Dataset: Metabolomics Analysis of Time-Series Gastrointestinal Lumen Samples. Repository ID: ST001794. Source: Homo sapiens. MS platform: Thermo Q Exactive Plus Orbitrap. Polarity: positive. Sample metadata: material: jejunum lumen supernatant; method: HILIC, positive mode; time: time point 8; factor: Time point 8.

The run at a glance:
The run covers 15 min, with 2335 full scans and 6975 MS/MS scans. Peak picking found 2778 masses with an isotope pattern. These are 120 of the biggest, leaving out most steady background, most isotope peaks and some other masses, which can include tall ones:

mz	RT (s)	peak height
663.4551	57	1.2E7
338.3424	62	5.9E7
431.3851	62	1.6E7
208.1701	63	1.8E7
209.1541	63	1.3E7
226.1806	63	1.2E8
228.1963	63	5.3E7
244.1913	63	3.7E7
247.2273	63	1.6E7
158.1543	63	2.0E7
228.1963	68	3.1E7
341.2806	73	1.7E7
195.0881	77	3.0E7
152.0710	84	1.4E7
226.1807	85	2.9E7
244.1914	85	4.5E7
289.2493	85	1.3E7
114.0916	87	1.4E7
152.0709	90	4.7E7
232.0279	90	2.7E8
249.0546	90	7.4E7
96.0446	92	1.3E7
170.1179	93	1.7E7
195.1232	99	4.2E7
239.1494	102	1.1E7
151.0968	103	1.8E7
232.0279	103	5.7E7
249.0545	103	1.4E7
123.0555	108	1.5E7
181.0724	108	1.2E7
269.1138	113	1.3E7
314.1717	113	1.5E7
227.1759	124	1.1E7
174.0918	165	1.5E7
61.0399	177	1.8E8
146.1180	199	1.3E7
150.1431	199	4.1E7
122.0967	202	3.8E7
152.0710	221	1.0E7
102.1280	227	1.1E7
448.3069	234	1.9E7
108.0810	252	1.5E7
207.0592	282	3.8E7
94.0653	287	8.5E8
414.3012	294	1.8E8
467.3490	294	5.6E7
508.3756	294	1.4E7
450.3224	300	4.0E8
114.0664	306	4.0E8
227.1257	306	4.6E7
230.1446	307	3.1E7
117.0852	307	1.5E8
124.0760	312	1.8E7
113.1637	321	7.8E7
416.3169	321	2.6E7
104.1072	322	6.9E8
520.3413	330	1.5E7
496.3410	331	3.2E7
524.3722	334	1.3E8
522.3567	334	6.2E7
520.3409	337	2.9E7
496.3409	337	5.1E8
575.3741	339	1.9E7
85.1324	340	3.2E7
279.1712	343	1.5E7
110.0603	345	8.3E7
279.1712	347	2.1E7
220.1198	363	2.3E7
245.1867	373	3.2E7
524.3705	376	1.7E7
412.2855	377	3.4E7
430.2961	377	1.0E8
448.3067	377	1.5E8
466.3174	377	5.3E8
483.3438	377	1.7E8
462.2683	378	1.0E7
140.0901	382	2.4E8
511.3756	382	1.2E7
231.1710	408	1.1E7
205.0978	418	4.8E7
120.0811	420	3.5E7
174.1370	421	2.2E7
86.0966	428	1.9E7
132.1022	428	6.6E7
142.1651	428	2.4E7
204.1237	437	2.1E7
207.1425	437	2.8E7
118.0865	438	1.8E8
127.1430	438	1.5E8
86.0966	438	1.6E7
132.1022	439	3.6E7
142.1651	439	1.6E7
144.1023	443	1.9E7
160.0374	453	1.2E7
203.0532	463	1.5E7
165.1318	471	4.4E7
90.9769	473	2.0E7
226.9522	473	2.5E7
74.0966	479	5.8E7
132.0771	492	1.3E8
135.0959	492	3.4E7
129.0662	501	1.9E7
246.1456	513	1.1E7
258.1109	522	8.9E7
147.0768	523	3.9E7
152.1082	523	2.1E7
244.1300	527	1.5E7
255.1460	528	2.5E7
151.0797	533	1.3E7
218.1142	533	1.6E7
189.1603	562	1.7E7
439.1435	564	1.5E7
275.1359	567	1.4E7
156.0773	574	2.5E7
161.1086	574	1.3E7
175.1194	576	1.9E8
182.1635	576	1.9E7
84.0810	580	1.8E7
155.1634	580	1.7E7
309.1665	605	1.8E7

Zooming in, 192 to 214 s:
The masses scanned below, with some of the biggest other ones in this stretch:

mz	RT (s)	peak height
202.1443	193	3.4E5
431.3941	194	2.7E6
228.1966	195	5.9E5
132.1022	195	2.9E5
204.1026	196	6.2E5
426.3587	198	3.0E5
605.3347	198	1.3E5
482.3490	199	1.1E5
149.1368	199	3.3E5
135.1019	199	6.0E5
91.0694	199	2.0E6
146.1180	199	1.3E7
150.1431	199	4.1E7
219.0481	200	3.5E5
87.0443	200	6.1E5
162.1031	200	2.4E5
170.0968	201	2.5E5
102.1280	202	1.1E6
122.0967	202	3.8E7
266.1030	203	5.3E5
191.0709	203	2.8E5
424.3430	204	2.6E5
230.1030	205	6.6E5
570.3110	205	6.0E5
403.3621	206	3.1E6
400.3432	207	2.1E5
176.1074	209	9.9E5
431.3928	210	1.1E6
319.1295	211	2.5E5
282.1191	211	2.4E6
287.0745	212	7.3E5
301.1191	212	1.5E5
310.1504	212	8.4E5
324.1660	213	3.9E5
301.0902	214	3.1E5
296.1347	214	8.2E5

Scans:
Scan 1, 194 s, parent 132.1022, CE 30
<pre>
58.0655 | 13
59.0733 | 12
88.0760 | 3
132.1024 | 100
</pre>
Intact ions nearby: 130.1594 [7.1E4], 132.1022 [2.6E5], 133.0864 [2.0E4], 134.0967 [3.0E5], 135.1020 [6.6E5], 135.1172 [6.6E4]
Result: Composition C6H14NO2+; not identified further. Confidence 1.00.
Peak assignments:
- m/z 132.1024 precursor
- m/z 88.0760 C4H10NO+ (loss of C2H4O)
- m/z 58.0655 C3H8N+ (loss of C3H6O2)

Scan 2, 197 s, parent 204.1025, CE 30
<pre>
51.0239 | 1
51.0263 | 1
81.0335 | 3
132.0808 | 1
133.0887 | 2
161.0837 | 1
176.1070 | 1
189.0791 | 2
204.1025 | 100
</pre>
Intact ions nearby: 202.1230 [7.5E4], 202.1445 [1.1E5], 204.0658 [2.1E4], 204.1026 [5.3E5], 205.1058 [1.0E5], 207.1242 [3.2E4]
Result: Composition C12H14NO2+; not identified further. Confidence 0.95.
Peak assignments:
- m/z 204.1025 precursor
- m/z 189.0791 C11H11NO2+•
- m/z 176.1070 C11H14NO+ (loss of CO)
- m/z 161.0837 C10H11NO+•
- m/z 132.0808 C9H10N+ (loss of C3H4O2)
- m/z 81.0335 C5H5O+
- m/z 51.0239 C4H3+
Ranked candidates for C12H13NO2 [M+H]+:
- 0.26 7-(Dimethylamino)-4-methylcoumarin, Cc1cc(=O)oc2cc(N(C)C)ccc12
- 0.04 6-methoxy-2,8-dimethyl-1H-quinolin-4-one, COc1cc(C)c2[nH]c(C)cc(=O)c2c1
- 0.70 none of these

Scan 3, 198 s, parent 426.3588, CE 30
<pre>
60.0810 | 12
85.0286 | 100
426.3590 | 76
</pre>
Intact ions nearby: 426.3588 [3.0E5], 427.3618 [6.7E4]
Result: Composition C25H48NO4+; not identified further. Confidence 0.99.
Peak assignments:
- m/z 426.3590 precursor
- m/z 85.0286 C4H5O2+
- m/z 60.0810 C3H10N+

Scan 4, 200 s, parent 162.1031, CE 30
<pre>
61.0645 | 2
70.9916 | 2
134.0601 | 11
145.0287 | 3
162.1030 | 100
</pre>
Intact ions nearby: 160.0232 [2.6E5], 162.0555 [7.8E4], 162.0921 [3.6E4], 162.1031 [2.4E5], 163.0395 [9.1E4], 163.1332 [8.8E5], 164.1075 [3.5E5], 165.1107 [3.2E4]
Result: Composition C9H12N3+; not identified further. A better scan would help confirm this.

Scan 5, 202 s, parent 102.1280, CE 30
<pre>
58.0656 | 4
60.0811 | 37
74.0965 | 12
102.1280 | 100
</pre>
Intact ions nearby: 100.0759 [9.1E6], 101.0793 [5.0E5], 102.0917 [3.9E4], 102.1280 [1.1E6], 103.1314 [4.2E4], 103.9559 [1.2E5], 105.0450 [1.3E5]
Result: Composition C6H16N+; not identified further. Confidence 1.00. Class: Organonitrogen compounds.
Peak assignments:
- m/z 102.1280 precursor
- m/z 74.0965 C4H12N+ (loss of C2H4)
- m/z 60.0811 C3H10N+ (loss of C3H6)
- m/z 58.0656 C3H8N+ (loss of C3H8)

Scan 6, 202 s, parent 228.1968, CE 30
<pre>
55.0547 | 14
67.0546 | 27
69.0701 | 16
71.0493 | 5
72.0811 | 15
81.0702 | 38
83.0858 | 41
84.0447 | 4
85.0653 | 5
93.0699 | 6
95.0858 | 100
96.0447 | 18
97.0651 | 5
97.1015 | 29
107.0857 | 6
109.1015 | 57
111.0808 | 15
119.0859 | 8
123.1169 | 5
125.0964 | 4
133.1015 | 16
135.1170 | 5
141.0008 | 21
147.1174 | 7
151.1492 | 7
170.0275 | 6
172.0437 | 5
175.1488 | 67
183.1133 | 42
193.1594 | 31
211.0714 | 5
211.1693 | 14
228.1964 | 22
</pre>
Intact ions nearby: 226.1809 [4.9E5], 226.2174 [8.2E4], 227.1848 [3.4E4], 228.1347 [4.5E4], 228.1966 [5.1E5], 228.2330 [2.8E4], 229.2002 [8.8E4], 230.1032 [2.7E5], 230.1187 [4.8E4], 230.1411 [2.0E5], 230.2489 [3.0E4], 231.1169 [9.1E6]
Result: Composition C13H26NO2+; not identified further. Confidence 1.00. Class: Fatty Acyls.
Peak assignments:
- m/z 228.1964 precursor
- m/z 211.1693 C13H23O2+ (loss of NH3)
- m/z 193.1594 C13H21O+ (loss of H2O + NH3)
- m/z 175.1488 C13H19+ (loss of 2 H2O + NH3)
- m/z 151.1492 C11H19+ (loss of C2H7NO2)
- m/z 147.1174 C11H15+
- m/z 135.1170 C10H15+
- m/z 133.1015 C10H13+
- m/z 125.0964 C8H13O+
- m/z 123.1169 C9H15+
- m/z 119.0859 C9H11+
- m/z 111.0808 C7H11O+
- m/z 109.1015 C8H13+
- m/z 107.0857 C8H11+
- m/z 97.1015 C7H13+
- m/z 97.0651 C6H9O+
- m/z 96.0447 C5H6NO+
- m/z 95.0858 C7H11+
- m/z 93.0699 C7H9+
- m/z 85.0653 C5H9O+
- m/z 84.0447 C4H6NO+
- m/z 83.0858 C6H11+
- m/z 81.0702 C6H9+
- m/z 72.0811 C4H10N+
- m/z 71.0493 C4H7O+
- m/z 69.0701 C5H9+
- m/z 67.0546 C5H7+
- m/z 55.0547 C4H7+

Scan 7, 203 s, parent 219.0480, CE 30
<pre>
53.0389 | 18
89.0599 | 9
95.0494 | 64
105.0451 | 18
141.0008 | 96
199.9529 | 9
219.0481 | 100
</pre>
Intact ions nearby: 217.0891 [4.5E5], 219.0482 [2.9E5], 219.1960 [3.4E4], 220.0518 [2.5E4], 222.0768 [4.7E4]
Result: Composition C12H11O2S+; not identified further. Confidence 1.00.
Peak assignments:
- m/z 219.0481 precursor
- m/z 141.0008 C6H5O2S+ (loss of C6H6)
- m/z 95.0494 C6H7O+
- m/z 53.0389 C4H5+

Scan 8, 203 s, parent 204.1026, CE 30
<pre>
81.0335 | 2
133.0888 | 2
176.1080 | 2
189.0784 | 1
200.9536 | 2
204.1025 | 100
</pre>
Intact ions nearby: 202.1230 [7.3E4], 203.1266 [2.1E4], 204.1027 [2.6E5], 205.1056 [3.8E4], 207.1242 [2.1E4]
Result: Composition C12H14NO2+; not identified further. Confidence 0.97.
Peak assignments:
- m/z 204.1025 precursor
- m/z 189.0784 C11H11NO2+•
- m/z 176.1080 C11H14NO+ (loss of CO)
- m/z 81.0335 C5H5O+
Ranked candidates for C12H13NO2 [M+H]+:
- 0.27 1,3,5,6-tetramethyl-2H-isoindole-4,7-dione, CC1=C(C)C(=O)c2c(C)[nH]c(C)c2C1=O
- 0.03 6-methoxy-3,8-dimethyl-3H-quinolin-4-one, COc1cc(C)c2c(c1)C(=O)C(C)C=N2
- 0.70 none of these

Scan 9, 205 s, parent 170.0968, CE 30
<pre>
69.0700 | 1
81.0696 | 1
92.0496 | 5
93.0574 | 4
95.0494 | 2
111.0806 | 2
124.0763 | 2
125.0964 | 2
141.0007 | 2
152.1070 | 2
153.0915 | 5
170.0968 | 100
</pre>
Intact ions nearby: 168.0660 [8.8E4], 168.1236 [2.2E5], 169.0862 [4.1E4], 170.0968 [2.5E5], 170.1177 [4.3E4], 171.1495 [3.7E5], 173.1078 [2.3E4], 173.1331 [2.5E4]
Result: Composition C12H12N+; not identified further.

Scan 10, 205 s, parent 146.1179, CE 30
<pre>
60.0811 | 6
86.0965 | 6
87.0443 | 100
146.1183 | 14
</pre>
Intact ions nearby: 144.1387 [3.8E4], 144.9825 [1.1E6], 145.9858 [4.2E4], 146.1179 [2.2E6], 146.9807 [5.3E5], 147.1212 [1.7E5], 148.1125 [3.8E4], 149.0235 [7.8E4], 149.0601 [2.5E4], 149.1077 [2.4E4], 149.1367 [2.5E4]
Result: [M]+ of C7H16NO2; best candidate, uncertain: Deoxycarnitine, C[N+](C)(C)CCCC(=O)O. Confidence 0.66.
Peak assignments:
- m/z 146.1183 precursor
- m/z 87.0443 C4H7O2+ (loss of C3H9N)
- m/z 86.0965 C5H12N+ (loss of C2H4O2)
- m/z 60.0811 C3H10N+ (loss of C4H6O2)
Ranked candidates for C7H16NO2 [M]+:
- 0.66 Deoxycarnitine, C[N+](C)(C)CCCC(=O)O
- 0.16 Acetylcholine, CC(=O)OCC[N+](C)(C)C
- 0.18 none of these

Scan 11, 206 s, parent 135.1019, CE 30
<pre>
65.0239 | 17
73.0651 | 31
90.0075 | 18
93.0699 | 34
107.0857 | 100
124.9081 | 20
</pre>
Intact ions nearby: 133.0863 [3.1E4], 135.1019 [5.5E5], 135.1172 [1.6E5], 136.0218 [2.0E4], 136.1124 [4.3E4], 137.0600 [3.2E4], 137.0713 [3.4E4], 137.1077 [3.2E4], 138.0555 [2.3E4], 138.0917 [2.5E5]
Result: Composition C6H15O3+; not identified further. A better scan would help confirm this. Much of the strong signal is not assigned to this ion.

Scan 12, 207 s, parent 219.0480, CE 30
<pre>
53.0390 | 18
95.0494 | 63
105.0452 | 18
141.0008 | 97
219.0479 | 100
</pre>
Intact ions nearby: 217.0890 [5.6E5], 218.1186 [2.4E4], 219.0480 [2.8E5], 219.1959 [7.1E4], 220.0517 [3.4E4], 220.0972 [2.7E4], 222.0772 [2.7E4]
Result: Ion C12H11O2S+, likely [M+H]+ of C12H10O2S; structure open. Confidence 1.00. Class: Benzene and substituted derivatives.
Peak assignments:
- m/z 219.0479 precursor
- m/z 141.0008 C6H5O2S+ (loss of C6H6)
- m/z 95.0494 C6H7O+
- m/z 53.0390 C4H5+
Ranked candidates for C12H10O2S [M+H]+:
- 0.45 Diphenylsulfone, O=S(=O)(c1ccccc1)c1ccccc1
- 0.55 none of these

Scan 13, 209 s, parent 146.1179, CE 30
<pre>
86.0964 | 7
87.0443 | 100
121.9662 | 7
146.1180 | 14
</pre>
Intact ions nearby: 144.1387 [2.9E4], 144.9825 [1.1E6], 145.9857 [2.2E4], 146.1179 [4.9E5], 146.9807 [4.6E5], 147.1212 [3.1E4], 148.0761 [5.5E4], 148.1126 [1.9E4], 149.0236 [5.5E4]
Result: Composition C7H16NO2+; not identified further. Confidence 1.00.
Peak assignments:
- m/z 146.1180 precursor
- m/z 87.0443 C4H7O2+ (loss of C3H9N)
- m/z 86.0964 C5H12N+ (loss of C2H4O2)
Ranked candidates:
- 0.22 Acetylcholine, CC(=O)OCC[N+](C)(C)C as [M]+
- 0.07 2-[ethyl(methyl)amino]ethyl acetate, CCN(C)CCOC(C)=O as [M+H]+
- 0.71 none of these

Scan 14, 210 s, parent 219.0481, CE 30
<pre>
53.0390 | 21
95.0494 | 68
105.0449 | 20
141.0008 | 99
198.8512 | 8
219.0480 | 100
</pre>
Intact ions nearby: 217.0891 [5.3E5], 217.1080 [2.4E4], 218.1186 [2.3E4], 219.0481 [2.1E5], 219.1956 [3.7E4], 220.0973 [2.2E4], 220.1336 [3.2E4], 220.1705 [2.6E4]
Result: Ion C12H11O2S+, likely [M+H]+ of C12H10O2S; structure open. Confidence 1.00. Class: Benzene and substituted derivatives.
Peak assignments:
- m/z 219.0480 precursor
- m/z 141.0008 C6H5O2S+ (loss of C6H6)
- m/z 95.0494 C6H7O+
- m/z 53.0390 C4H5+
Ranked candidates for C12H10O2S [M+H]+:
- 0.45 Diphenylsulfone, O=S(=O)(c1ccccc1)c1ccccc1
- 0.55 none of these

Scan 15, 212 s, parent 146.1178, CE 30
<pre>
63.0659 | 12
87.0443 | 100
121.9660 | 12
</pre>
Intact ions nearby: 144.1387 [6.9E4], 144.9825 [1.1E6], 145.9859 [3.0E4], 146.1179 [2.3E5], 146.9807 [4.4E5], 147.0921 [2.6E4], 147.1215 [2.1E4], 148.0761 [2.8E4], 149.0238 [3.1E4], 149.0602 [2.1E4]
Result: Composition C7H16NO2+; not identified further. Confidence 1.00.
Peak assignments:
- m/z 87.0443 C4H7O2+ (loss of C3H9N)

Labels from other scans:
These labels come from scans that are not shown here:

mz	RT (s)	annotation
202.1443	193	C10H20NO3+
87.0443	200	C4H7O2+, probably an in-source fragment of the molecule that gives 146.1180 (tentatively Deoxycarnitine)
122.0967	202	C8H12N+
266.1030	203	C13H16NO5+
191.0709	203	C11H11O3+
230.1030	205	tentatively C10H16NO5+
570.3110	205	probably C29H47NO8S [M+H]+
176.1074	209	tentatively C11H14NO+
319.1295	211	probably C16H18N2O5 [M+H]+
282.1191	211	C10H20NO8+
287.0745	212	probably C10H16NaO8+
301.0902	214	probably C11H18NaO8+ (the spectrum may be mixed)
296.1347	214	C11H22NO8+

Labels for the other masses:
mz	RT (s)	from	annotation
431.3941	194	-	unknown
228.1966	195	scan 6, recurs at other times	C13H26NO2+ (perhaps background, or a peak's tail)
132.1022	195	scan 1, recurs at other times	C6H14NO2+ (perhaps background, or a peak's tail)
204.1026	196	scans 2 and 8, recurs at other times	C12H14NO2+ (perhaps background, or a peak's tail)
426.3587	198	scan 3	C25H48NO4+
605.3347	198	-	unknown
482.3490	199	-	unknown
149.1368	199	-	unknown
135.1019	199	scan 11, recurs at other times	probably C6H15O3+ (the spectrum may be mixed) (perhaps background, or a peak's tail)
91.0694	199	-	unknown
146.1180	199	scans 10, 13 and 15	tentatively Deoxycarnitine, C7H16NO2 [M]+
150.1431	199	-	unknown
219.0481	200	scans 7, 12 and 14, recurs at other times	probably C12H10O2S [M+H]+ (perhaps background, or a peak's tail)
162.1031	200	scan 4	probably C9H12N3+
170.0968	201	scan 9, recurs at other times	probably C12H12N+ (perhaps background, or a peak's tail)
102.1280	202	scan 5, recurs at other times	C6H16N+ (perhaps background, or a peak's tail)
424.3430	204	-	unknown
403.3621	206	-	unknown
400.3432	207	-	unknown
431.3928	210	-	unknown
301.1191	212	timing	probably [M+H-H2O]+ of the molecule that gives 319.1295 (C16H18N2O5)
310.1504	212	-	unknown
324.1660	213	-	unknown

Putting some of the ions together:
- At 199 s, 2 masses probably come from one molecule, tentatively Deoxycarnitine (C7H16NO2): 146.1180 [M]+ and 87.0443 fragment.
- At 211 s, 2 masses probably come from one molecule, C16H18N2O5: 319.1295 [M+H]+ and 301.1191 [M+H-H2O]+.